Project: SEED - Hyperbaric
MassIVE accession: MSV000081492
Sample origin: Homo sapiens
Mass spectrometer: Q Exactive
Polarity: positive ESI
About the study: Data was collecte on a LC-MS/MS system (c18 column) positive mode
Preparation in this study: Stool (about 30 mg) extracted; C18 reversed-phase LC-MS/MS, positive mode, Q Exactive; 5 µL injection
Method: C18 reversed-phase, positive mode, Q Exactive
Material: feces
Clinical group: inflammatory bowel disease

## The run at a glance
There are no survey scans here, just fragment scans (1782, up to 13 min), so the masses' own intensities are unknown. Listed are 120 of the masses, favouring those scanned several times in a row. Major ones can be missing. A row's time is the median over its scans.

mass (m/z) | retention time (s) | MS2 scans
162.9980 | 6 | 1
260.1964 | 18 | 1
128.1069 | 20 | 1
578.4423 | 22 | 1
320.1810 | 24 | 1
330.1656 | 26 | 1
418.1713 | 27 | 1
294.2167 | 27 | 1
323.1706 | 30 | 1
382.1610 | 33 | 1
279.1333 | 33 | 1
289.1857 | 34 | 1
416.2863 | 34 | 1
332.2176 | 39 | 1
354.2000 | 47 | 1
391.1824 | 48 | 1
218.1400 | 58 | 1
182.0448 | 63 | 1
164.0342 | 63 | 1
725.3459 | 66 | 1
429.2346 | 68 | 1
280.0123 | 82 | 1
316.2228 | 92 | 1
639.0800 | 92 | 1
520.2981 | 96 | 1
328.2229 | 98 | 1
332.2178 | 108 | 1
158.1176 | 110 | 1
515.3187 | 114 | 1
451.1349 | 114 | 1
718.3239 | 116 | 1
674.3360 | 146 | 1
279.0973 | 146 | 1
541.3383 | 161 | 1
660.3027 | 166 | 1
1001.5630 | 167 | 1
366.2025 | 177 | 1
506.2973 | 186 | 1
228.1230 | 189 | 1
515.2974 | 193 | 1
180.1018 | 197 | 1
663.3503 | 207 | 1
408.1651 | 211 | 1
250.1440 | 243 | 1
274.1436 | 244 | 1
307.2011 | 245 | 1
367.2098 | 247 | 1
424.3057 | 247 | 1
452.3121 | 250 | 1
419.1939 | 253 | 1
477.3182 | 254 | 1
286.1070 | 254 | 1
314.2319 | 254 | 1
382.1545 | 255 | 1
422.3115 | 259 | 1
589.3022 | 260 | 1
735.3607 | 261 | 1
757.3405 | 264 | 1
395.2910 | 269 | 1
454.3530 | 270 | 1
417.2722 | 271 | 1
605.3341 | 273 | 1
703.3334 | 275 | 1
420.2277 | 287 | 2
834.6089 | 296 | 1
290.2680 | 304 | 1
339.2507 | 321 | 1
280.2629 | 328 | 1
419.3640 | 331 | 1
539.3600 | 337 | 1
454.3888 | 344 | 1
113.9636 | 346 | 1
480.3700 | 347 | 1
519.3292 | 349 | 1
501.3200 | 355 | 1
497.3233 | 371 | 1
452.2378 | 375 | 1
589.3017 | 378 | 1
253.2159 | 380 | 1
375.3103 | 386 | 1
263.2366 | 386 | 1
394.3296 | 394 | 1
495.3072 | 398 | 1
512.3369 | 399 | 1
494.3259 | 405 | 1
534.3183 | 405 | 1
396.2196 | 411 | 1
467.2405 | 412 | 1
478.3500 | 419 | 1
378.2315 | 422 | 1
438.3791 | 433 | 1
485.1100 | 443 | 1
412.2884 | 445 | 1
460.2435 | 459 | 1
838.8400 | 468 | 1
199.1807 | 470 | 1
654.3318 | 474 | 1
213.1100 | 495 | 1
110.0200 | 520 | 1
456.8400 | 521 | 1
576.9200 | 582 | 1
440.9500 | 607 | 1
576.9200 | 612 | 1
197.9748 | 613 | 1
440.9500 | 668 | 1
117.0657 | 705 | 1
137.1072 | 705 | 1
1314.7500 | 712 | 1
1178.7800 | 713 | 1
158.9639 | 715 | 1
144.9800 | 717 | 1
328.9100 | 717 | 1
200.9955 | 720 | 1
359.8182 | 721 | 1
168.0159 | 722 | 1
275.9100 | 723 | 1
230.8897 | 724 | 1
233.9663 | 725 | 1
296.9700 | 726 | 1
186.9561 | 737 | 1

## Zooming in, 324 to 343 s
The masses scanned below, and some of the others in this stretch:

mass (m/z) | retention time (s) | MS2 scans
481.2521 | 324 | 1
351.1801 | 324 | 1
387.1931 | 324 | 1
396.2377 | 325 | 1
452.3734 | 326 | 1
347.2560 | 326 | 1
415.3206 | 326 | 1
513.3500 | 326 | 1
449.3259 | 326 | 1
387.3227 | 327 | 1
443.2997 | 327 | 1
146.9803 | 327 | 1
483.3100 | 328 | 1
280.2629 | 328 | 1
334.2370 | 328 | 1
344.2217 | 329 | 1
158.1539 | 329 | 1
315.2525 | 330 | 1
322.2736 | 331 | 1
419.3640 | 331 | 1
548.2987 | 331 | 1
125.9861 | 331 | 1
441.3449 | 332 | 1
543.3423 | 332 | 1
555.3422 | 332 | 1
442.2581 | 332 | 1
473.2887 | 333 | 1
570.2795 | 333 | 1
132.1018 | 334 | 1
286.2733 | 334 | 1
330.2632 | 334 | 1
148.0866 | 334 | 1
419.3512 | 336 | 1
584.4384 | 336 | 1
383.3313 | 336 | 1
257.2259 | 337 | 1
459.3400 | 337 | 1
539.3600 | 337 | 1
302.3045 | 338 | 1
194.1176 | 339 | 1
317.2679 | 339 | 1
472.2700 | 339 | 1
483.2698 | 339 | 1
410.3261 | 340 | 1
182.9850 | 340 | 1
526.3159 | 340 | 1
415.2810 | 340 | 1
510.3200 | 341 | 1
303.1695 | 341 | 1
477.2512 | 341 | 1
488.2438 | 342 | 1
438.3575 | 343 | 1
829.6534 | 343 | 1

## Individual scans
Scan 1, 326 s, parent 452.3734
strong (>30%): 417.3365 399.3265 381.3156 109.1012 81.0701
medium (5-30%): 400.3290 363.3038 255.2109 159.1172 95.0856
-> Ion formula C27H50NO4+; adduct and structure open. Confidence 1.00. Likely class: Steroids and steroid derivatives.
Assigned peaks: 417.3365: C27H45O3+ loss of H2O + NH3; 399.3265: C27H43O2+ loss of 2 H2O + NH3; 381.3156: C27H41O+; 363.3038: C27H39+; 159.1172: C12H15+; 109.1012: C8H13+; 95.0856: C7H11+; 81.0701: C6H9+

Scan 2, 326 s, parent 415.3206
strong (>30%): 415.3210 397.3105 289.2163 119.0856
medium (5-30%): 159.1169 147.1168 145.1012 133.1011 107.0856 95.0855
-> Ion formula C27H43O3+; adduct and structure open. Confidence 1.00.
Assigned peaks: 415.3210: C27H43O3+ precursor; 397.3105: C27H41O2+ loss of H2O; 289.2163: C19H29O2+; 159.1169: C12H15+; 147.1168: C11H15+; 145.1012: C11H13+; 133.1011: C10H13+; 119.0856: C9H11+; 107.0856: C8H11+; 95.0855: C7H11+

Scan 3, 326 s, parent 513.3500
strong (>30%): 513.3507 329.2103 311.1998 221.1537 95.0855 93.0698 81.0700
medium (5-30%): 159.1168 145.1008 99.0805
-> Low-mass fragments fit 159.1168 C12H15+, 145.1008 C11H13+, 99.0805 C6H11O+, 95.0855 C7H11+, 93.0698 C7H9+, 81.0700 C6H9+.

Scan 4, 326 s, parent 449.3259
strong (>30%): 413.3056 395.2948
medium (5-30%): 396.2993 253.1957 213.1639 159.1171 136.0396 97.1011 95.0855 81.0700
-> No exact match. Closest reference: trihydroxycholestanoic acid, CC(CCCC(C)C1CCC2C3C(O)CC4CC(O)CCC4(C)C3CC(O)C12C)C(=O)O ([M+H]+ 451.3418), shifted by -2.0157 (-H2). Ion C27H45O5+, neutral C27H44O5. The scaffold is a hypothesis.
Assigned peaks: 413.3056: C27H41O3+ loss of 2 H2O; 395.2948: C27H39O2+ loss of 3 H2O; 213.1639: C16H21+; 159.1171: C12H15+; 97.1011: C7H13+; 95.0855: C7H11+; 81.0700: C6H9+

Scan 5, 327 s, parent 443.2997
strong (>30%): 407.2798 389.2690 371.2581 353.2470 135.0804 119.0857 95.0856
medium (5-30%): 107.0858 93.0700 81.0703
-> Neutral losses: 2 H2O to 407.2798, 3 H2O to 389.2690. Candidate ion formulas, none certain: C24H43O7+, score 0.81. The first would be C24H42O7 as [M+H]+. Assuming C24H43O7+: fragment formulas: 407.2798 C24H39O5+, 389.2690 C24H37O4+, 371.2581 C24H35O3+, 353.2470 C24H33O2+, 135.0804 C9H11O+, 119.0857 C9H11+, 107.0858 C8H11+, 95.0856 C7H11+, 93.0700 C7H9+, 81.0703 C6H9+. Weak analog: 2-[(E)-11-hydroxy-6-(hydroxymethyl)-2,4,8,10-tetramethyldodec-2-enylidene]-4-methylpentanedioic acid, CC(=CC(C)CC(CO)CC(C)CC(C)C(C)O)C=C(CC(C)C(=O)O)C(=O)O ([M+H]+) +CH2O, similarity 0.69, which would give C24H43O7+.

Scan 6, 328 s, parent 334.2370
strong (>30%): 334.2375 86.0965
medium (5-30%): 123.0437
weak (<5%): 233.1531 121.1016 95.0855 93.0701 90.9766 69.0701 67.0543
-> C20H32NO3+; most likely C20H31NO3 as [M+H]+. No structure assigned. Confidence 0.92. Likely class: Piperidines.
Possible structures for C20H31NO3 [M+H]+ (probability): O=C(CCCCCCCCc1ccc(O)c(O)c1)N1CCCCC1 (in silico) 0.22; something else 0.78
Assigned peaks: 334.2375: C20H32NO3+ precursor; 233.1531: C15H21O2+; 123.0437: C7H7O2+; 121.1016: C9H13+; 95.0855: C7H11+; 86.0965: C5H12N+

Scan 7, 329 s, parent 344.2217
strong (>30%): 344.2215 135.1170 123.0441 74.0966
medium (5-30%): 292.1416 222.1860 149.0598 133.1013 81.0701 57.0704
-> C21H30NO3+; most likely C21H29NO3 as [M+H]+. No structure assigned. Confidence 0.96.
Possible structures for C21H29NO3 [M+H]+ (probability): CC(C)CNC(=O)C=CC=CCCCCC=Cc1ccc(O)c(O)c1 (in silico) 0.14; something else 0.86
Assigned peaks: 344.2215: C21H30NO3+ precursor; 222.1860: C14H24NO+; 149.0598: C9H9O2+; 135.1170: C10H15+; 133.1013: C10H13+; 123.0441: C7H7O2+; 81.0701: C6H9+; 74.0966: C4H12N+; 57.0704: C4H9+

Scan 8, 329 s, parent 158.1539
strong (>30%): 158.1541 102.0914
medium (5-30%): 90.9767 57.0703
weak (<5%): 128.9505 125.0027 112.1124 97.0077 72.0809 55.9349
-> C9H20NO+; most likely C9H19NO as [M+H]+. No structure assigned. This scan alone may not settle the call. Confidence 0.84.
Assigned peaks: 158.1541: C9H20NO+ precursor; 112.1124: C7H14N+ loss of C2H6O; 102.0914: C5H12NO+ loss of C4H8; 72.0809: C4H10N+ loss of C5H10O; 57.0703: C4H9+

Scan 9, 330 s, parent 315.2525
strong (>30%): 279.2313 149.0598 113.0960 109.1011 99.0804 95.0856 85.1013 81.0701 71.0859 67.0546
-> C18H35O4+; most likely C18H34O4 as [M+H]+. No structure assigned. Confidence 0.93. Likely class: Fatty Acyls.
Assigned peaks: 279.2313: C18H31O2+ loss of 2 H2O; 113.0960: C7H13O+; 109.1011: C8H13+; 99.0804: C6H11O+; 95.0856: C7H11+; 85.1013: C6H13+; 81.0701: C6H9+; 71.0859: C5H11+; 67.0546: C5H7+

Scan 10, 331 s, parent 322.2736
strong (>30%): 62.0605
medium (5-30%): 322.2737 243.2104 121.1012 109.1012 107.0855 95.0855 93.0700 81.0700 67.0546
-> Tentatively the lipid NAE 18:3 (C20H35NO2, [M+H]+). Confidence 0.98.
Assigned peaks: 322.2737: C20H36NO2+ precursor; 243.2104: C18H27+; 121.1012: C9H13+; 109.1012: C8H13+; 107.0855: C8H11+; 95.0855: C7H11+; 93.0700: C7H9+; 81.0700: C6H9+; 67.0546: C5H7+; 62.0605: C2H8NO+

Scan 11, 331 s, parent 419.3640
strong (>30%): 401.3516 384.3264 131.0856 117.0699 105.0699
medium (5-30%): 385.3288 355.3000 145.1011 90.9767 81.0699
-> C26H47N2O2+; most likely C26H46N2O2 as [M+H]+. No structure assigned. Confidence 0.84.
Assigned peaks: 401.3516: C26H45N2O+ loss of H2O; 384.3264: C26H42NO+ loss of H2O + NH3; 355.3000: C25H39O+; 145.1011: C11H13+; 131.0856: C10H11+; 117.0699: C9H9+; 105.0699: C8H9+; 81.0699: C6H9+

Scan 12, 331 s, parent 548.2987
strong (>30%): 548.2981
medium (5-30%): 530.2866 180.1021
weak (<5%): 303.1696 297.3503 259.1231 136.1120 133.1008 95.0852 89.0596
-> Best ion formula, uncertain: C31H43NNaO6+. This ion alone may not settle the call. Confidence 0.73.
Assigned peaks: 548.2981: C31H43NNaO6+ precursor; 530.2866: C31H41NNaO5+ loss of H2O; 180.1021: C10H14NO2+; 136.1120: C9H14N+; 133.1008: C10H13+; 95.0852: C7H11+

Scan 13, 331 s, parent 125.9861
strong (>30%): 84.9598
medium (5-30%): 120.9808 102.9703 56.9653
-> Probably not a sample metabolite as such: calcium adduct ion, CaC3H4NO2+. Confidence 0.65.

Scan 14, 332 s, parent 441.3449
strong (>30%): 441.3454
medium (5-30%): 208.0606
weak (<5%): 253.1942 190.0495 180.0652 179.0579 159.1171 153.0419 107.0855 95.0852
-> Elutes with scan 11, and the two masses fit one molecule, C26H46N2O2, as [M+H]+ there and [M+Na]+ here. The ion is then C26H46N2NaO2+.
Assigned peaks: 441.3454: C26H46N2NaO2+ precursor; 159.1171: C12H15+; 107.0855: C8H11+; 95.0852: C7H11+

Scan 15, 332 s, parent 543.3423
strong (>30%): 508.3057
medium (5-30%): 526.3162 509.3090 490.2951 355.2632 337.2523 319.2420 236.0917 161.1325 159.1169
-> Neutral losses: NH3 to 526.3162, H2O + NH3 to 508.3057. Candidate ion formulas, none certain: C31H47N2O6+, score 0.89. The first would be C31H43NO6 as [M+NH4]+. Assuming C31H47N2O6+: assigned product ions: 526.3162 C31H44NO6+, 508.3057 C31H42NO5+, 490.2951 C31H40NO4+, 355.2632 C24H35O2+, 337.2523 C24H33O+, 319.2420 C24H31+, 236.0917 C12H14NO4+, 161.1325 C12H17+, 159.1169 C12H15+.

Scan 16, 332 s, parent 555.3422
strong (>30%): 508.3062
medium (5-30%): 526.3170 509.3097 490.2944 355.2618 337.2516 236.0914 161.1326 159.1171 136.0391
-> Low-mass fragments fit 161.1326 C12H17+, 159.1171 C12H15+. Candidate ion formulas, none certain: C32H47N2O6+, score 0.42.

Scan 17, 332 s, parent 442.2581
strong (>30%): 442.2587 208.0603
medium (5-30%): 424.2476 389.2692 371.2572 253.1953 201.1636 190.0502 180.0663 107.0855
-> Best ion formula, uncertain: C26H36NO5+. Confidence 0.88.
Assigned peaks: 442.2587: C26H36NO5+ precursor; 424.2476: C26H34NO4+ loss of H2O; 371.2572: C24H35O3+ loss of C2HNO2; 253.1953: C19H25+; 208.0603: C10H10NO4+; 201.1636: C15H21+; 190.0502: C10H8NO3+; 180.0663: C9H10NO3+; 107.0855: C8H11+

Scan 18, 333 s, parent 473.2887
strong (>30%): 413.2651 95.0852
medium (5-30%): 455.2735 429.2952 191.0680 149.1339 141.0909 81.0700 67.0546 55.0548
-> Low-mass fragments fit 95.0852 C7H11+, 81.0700 C6H9+, 67.0546 C5H7+, 55.0548 C4H7+.

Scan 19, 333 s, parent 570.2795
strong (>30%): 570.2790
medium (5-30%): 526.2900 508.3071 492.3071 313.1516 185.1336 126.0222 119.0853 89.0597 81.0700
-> Neutral losses: CO2 to 526.2900. Low-mass fragments fit 119.0853 C9H11+, 89.0597 C4H9O2+, 81.0700 C6H9+. Often a marker: 89.0597 (polyethylene glycol unit); isomers are possible.

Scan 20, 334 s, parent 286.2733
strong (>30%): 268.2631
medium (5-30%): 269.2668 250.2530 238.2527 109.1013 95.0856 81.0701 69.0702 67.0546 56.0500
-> C17H36NO2+; most likely C17H35NO2 as [M+H]+. No structure assigned. Confidence 0.97.
Assigned peaks: 268.2631: C17H34NO+ loss of H2O; 250.2530: C17H32N+ loss of 2 H2O; 238.2527: C16H32N+ loss of CH4O2; 109.1013: C8H13+; 95.0856: C7H11+; 81.0701: C6H9+; 69.0702: C5H9+; 67.0546: C5H7+; 56.0500: C3H6N+

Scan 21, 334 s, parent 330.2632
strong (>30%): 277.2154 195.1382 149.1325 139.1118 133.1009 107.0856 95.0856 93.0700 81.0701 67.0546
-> C18H36NO4+; most likely C18H32O4 as [M+NH4]+. No structure assigned. Confidence 0.90.
Assigned peaks: 277.2154: C18H29O2+ loss of 2 H2O + NH3; 149.1325: C11H17+; 139.1118: C9H15O+; 133.1009: C10H13+; 107.0856: C8H11+; 95.0856: C7H11+; 93.0700: C7H9+; 81.0701: C6H9+; 67.0546: C5H7+

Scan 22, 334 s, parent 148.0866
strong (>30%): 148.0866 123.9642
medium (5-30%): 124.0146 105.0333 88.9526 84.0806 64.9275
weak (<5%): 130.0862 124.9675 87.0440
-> Best ion formula, uncertain: C8H10N3+. This scan alone may not settle the call.

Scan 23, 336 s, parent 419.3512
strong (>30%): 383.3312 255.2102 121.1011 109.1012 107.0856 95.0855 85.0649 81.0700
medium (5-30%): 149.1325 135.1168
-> Level 3: related to the [M+H]+ ion of Panaxadiol, CC1(C)CCCC(C)(C2CCC3(C)C2C(O)CC2C4(C)CCC(O)C(C)(C)C4CCC23C)O1, with -C3H6 (-42.0470 Da). Likely C27H46O3, observed as [M+H]+. The formula is firmer than the structure.
Assigned peaks: 383.3312: C27H43O+ loss of 2 H2O; 149.1325: C11H17+; 135.1168: C10H15+; 121.1011: C9H13+; 109.1012: C8H13+; 107.0856: C8H11+; 95.0855: C7H11+; 85.0649: C5H9O+; 81.0700: C6H9+

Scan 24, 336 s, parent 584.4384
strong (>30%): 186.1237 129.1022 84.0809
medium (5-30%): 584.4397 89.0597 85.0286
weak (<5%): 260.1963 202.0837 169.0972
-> Ion formula C30H58N5O6+; adduct and structure open. Confidence 0.98.
Assigned peaks: 584.4397: C30H58N5O6+ precursor; 260.1963: C12H26N3O3+; 186.1237: C8H16N3O2+; 169.0972: C8H13N2O2+; 129.1022: C6H13N2O+; 85.0286: C4H5O2+; 84.0809: C5H10N+

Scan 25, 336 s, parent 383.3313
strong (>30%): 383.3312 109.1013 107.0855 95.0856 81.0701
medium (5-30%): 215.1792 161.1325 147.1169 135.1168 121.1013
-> Comes out with scan 23, and the two masses fit one molecule, C27H46O3, as [M+H]+ there and [M+H-2H2O]+ here. The ion is then C27H43O+.
Assigned peaks: 383.3312: C27H43O+ precursor; 215.1792: C16H23+; 161.1325: C12H17+; 147.1169: C11H15+; 135.1168: C10H15+; 121.1013: C9H13+; 109.1013: C8H13+; 107.0855: C8H11+; 95.0856: C7H11+; 81.0701: C6H9+

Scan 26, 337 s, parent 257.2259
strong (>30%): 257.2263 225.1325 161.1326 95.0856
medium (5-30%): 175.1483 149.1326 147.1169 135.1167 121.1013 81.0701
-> Ion formula C19H29+; adduct and structure open. Confidence 1.00.
Possible structures (probability): Androstane-3,17-diol, CC12CCC3C(CCC4CC(O)CCC43C)C1CCC2O as [M+H-2H2O]+ 0.17; CC12CCCC1C1CC=C3CC(O)CCC3(C)C1CC2 as [M+H-H2O]+ 0.09; CC12CCCC=C1CCC1C2CCC2(C)C(O)CCC12 as [M+H-H2O]+ 0.09; something else 0.65
Assigned peaks: 257.2263: C19H29+ precursor; 175.1483: C13H19+ loss of C6H10; 161.1326: C12H17+ loss of C7H12; 149.1326: C11H17+; 147.1169: C11H15+; 135.1167: C10H15+; 121.1013: C9H13+; 95.0856: C7H11+; 81.0701: C6H9+

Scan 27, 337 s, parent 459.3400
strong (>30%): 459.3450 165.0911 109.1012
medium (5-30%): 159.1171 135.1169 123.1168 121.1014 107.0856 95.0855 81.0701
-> Low-mass fragments fit 159.1171 C12H15+, 135.1169 C10H15+, 123.1168 C9H15+, 121.1014 C9H13+, 109.1012 C8H13+, 107.0856 C8H11+, 95.0855 C7H11+, 81.0701 C6H9+.

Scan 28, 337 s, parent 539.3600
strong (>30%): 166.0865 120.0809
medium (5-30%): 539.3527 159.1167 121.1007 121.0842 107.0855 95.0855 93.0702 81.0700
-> Low-mass fragments fit 159.1167 C12H15+, 121.1007 C9H13+, 120.0809 C8H10N+, 107.0855 C8H11+, 95.0855 C7H11+, 93.0702 C7H9+, 81.0700 C6H9+. Often a marker: 120.0809 (phenylalanine immonium); isomers are possible.

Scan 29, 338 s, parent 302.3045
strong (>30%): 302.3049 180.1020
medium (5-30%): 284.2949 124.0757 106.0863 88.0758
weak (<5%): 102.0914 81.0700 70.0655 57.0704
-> Ion formula C18H40NO2+; adduct and structure open.

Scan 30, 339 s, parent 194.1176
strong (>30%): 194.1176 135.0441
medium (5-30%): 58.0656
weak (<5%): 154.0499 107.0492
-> [M]+ of C11H16NO2; best candidate, uncertain: (4-carboxyphenyl)methyl-trimethylazanium, C[N+](C)(C)Cc1ccc(C(=O)O)cc1. Confidence 0.58.
Possible structures for C11H16NO2 [M]+ (probability): (4-carboxyphenyl)methyl-trimethylazanium, C[N+](C)(C)Cc1ccc(C(=O)O)cc1 0.58; (3-carboxyphenyl)methyl-trimethylazanium, C[N+](C)(C)Cc1cccc(C(=O)O)c1 0.06; something else 0.36
Assigned peaks: 194.1176: C11H16NO2+ precursor; 135.0441: C8H7O2+ loss of C3H9N; 107.0492: C7H7O+ loss of C4H9NO; 58.0656: C3H8N+

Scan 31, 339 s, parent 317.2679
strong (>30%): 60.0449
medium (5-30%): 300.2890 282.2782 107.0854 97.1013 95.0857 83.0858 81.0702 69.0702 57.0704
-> Low-mass fragments fit 107.0854 C8H11+, 97.1013 C7H13+, 95.0857 C7H11+, 83.0858 C6H11+, 81.0702 C6H9+, 69.0702 C5H9+, 60.0449 C2H6NO+, 57.0704 C4H9+.

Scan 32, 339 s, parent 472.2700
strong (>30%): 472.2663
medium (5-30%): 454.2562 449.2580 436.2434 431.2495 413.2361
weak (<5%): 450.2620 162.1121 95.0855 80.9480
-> Low-mass fragments fit 95.0855 C7H11+.

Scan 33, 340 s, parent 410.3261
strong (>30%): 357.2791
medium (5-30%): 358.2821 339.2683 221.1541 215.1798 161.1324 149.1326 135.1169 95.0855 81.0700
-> C24H40O4, seen as [M+NH4]+. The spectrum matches Deoxycholic acid, CC(CCC(=O)O)C1CCC2C3CCC4CC(O)CCC4(C)C3CC(O)C12C (MSI level 2). The spectrum does not separate it from ChenoDeoxyCholic acid (CC(CCC(=O)O)C1CCC2C3C(O)CC4CC(O)CCC4(C)C3CCC12C). (Lipids and lipid-like molecules / Steroids and steroid derivatives).
Assigned peaks: 357.2791: C24H37O2+ loss of 2 H2O + NH3; 339.2683: C24H35O+; 221.1541: C14H21O2+; 215.1798: C16H23+; 161.1324: C12H17+; 149.1326: C11H17+; 135.1169: C10H15+; 95.0855: C7H11+; 81.0700: C6H9+

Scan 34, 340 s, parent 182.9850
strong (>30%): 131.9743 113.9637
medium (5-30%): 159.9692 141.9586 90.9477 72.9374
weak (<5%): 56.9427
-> Likely inorganic or metal-containing ion. Confidence 0.80.

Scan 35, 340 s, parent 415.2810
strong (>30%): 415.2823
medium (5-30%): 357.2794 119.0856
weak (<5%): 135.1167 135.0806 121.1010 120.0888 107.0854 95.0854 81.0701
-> Elutes with scan 33, and together they fit one molecule, C24H40O4, as [M+NH4]+ there and [M+Na]+ here. [M+Na]+ of C24H40O4; best candidate, uncertain: Deoxycholic acid, CC(CCC(=O)O)C1CCC2C3CCC4CC(O)CCC4(C)C3CC(O)C12C. Confidence 0.65.
Possible structures for C24H40O4 [M+Na]+ (probability): Deoxycholic acid, CC(CCC(=O)O)C1CCC2C3CCC4CC(O)CCC4(C)C3CC(O)C12C 0.65; something else 0.35
Assigned peaks: 415.2823: C24H40NaO4+ precursor; 357.2794: C24H37O2+; 135.1167: C10H15+; 135.0806: C9H11O+; 121.1010: C9H13+; 119.0856: C9H11+; 107.0854: C8H11+; 95.0854: C7H11+; 81.0701: C6H9+

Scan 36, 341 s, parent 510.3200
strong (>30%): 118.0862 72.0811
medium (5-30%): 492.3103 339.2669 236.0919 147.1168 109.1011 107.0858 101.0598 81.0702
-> Best ion formula, uncertain: C31H44NO5+. This scan alone may not settle the call. Confidence 0.59.
Possible structures for C31H45NO6 [M+H-H2O]+ (probability): CC(CCC(=O)Nc1ccc(O)c(C(=O)O)c1)C1CCC2C3CCC4CC(O)CCC4(C)C3CC(O)C12C (in silico) 0.11; something else 0.89
Assigned peaks: 492.3103: C31H42NO4+ loss of H2O; 339.2669: C24H35O+; 236.0919: C12H14NO4+; 147.1168: C11H15+; 118.0862: C5H12NO2+; 109.1011: C8H13+; 107.0858: C8H11+; 101.0598: C5H9O2+; 81.0702: C6H9+; 72.0811: C4H10N+

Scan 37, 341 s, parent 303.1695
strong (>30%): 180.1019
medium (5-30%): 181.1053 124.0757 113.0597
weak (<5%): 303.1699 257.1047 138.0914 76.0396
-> Candidate ion formulas, none certain: C17H23N2O3+, score 0.84. The first would be C17H22N2O3 as [M+H]+. Assuming C17H23N2O3+: fragments: 180.1019 C10H14NO2+, 124.0757 C7H10NO+, 113.0597 C6H9O2+.

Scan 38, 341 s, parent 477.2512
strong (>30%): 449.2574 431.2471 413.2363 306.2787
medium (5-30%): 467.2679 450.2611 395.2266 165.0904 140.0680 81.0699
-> Neutral losses: CO to 449.2574, CH2O2 to 431.2471, CH2O2 + H2O to 413.2363. Candidate ion formulas, none certain: C25H38N2O5P+, score 0.67. The first would be C25H37N2O5P as [M+H]+. Assuming C25H38N2O5P+: fragment formulas: 449.2574 C24H38N2O4P+, 431.2471 C24H36N2O3P+, 165.0904 C10H13O2+, 81.0699 C6H9+.

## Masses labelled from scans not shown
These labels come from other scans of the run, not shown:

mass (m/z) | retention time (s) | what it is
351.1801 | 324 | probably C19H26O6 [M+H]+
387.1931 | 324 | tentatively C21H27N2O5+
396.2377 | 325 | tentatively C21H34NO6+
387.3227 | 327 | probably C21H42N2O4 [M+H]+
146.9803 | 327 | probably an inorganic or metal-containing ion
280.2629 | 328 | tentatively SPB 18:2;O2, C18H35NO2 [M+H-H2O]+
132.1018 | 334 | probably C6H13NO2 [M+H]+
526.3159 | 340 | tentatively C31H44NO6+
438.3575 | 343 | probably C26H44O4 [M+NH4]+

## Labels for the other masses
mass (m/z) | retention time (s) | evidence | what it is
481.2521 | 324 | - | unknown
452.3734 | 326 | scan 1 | C27H50NO4+
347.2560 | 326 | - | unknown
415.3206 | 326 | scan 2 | C27H43O3+
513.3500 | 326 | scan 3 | unknown
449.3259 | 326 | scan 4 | probably C27H44O5 [M+H]+
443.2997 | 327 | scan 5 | unknown
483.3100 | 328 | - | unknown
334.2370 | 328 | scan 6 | probably C20H31NO3 [M+H]+
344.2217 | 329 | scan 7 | probably C21H29NO3 [M+H]+
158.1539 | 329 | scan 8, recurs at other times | probably C9H19NO [M+H]+ (perhaps background, or a peak's tail)
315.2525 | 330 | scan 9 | probably C18H34O4 [M+H]+
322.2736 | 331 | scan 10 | tentatively NAE 18:3, C20H35NO2 [M+H]+
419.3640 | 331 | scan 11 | probably C26H46N2O2 [M+H]+
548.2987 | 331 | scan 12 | tentatively C31H43NNaO6+
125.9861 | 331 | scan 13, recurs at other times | probably a calcium adduct ion (perhaps background, or a peak's tail)
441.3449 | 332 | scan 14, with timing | probably [M+Na]+ of the molecule that gives 419.3640 (C26H46N2O2)
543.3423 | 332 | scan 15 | unknown
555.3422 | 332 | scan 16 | unknown
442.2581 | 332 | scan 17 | tentatively C26H36NO5+
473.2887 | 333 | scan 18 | unknown
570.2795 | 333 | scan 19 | unknown
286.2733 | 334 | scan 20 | probably C17H35NO2 [M+H]+
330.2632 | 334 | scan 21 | probably C18H32O4 [M+NH4]+
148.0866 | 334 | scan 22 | tentatively C8H10N3+
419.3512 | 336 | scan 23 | probably C27H46O3 [M+H]+
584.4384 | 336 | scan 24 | C30H58N5O6+
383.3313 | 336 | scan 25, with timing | probably [M+H-2H2O]+ of the molecule that gives 419.3512 (C27H46O3)
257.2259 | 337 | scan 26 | C19H29+
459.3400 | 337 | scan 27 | unknown
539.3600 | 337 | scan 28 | unknown
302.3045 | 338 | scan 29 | probably C18H40NO2+
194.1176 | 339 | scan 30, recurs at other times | tentatively (4-carboxyphenyl)methyl-trimethylazanium, C11H16NO2 [M]+, usually a lab contaminant (perhaps background, or a peak's tail)
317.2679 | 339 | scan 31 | unknown
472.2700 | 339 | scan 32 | unknown
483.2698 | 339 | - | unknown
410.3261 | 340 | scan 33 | putatively Deoxycholic acid or an isomer, C24H40O4 [M+NH4]+
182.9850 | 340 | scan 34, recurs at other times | probably an inorganic or metal-containing ion (perhaps background, or a peak's tail)
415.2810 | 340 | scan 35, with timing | probably [M+Na]+ of the molecule that gives 410.3261 (putatively Deoxycholic acid or an isomer)
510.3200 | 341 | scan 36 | tentatively C31H44NO5+
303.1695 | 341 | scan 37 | unknown
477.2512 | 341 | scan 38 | unknown
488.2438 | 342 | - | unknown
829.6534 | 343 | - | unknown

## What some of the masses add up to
- At 331 s, 2 masses probably come from one molecule, C26H46N2O2: 419.3640 [M+H]+ and 441.3449 [M+Na]+.
- At 336 s, 2 masses probably come from one molecule, C27H46O3: 419.3512 [M+H]+ and 383.3313 [M+H-2H2O]+.
- At 340 s, 2 masses probably come from one molecule, putatively Deoxycholic acid or an isomer (C24H40O4): 410.3261 [M+NH4]+ and 415.2810 [M+Na]+.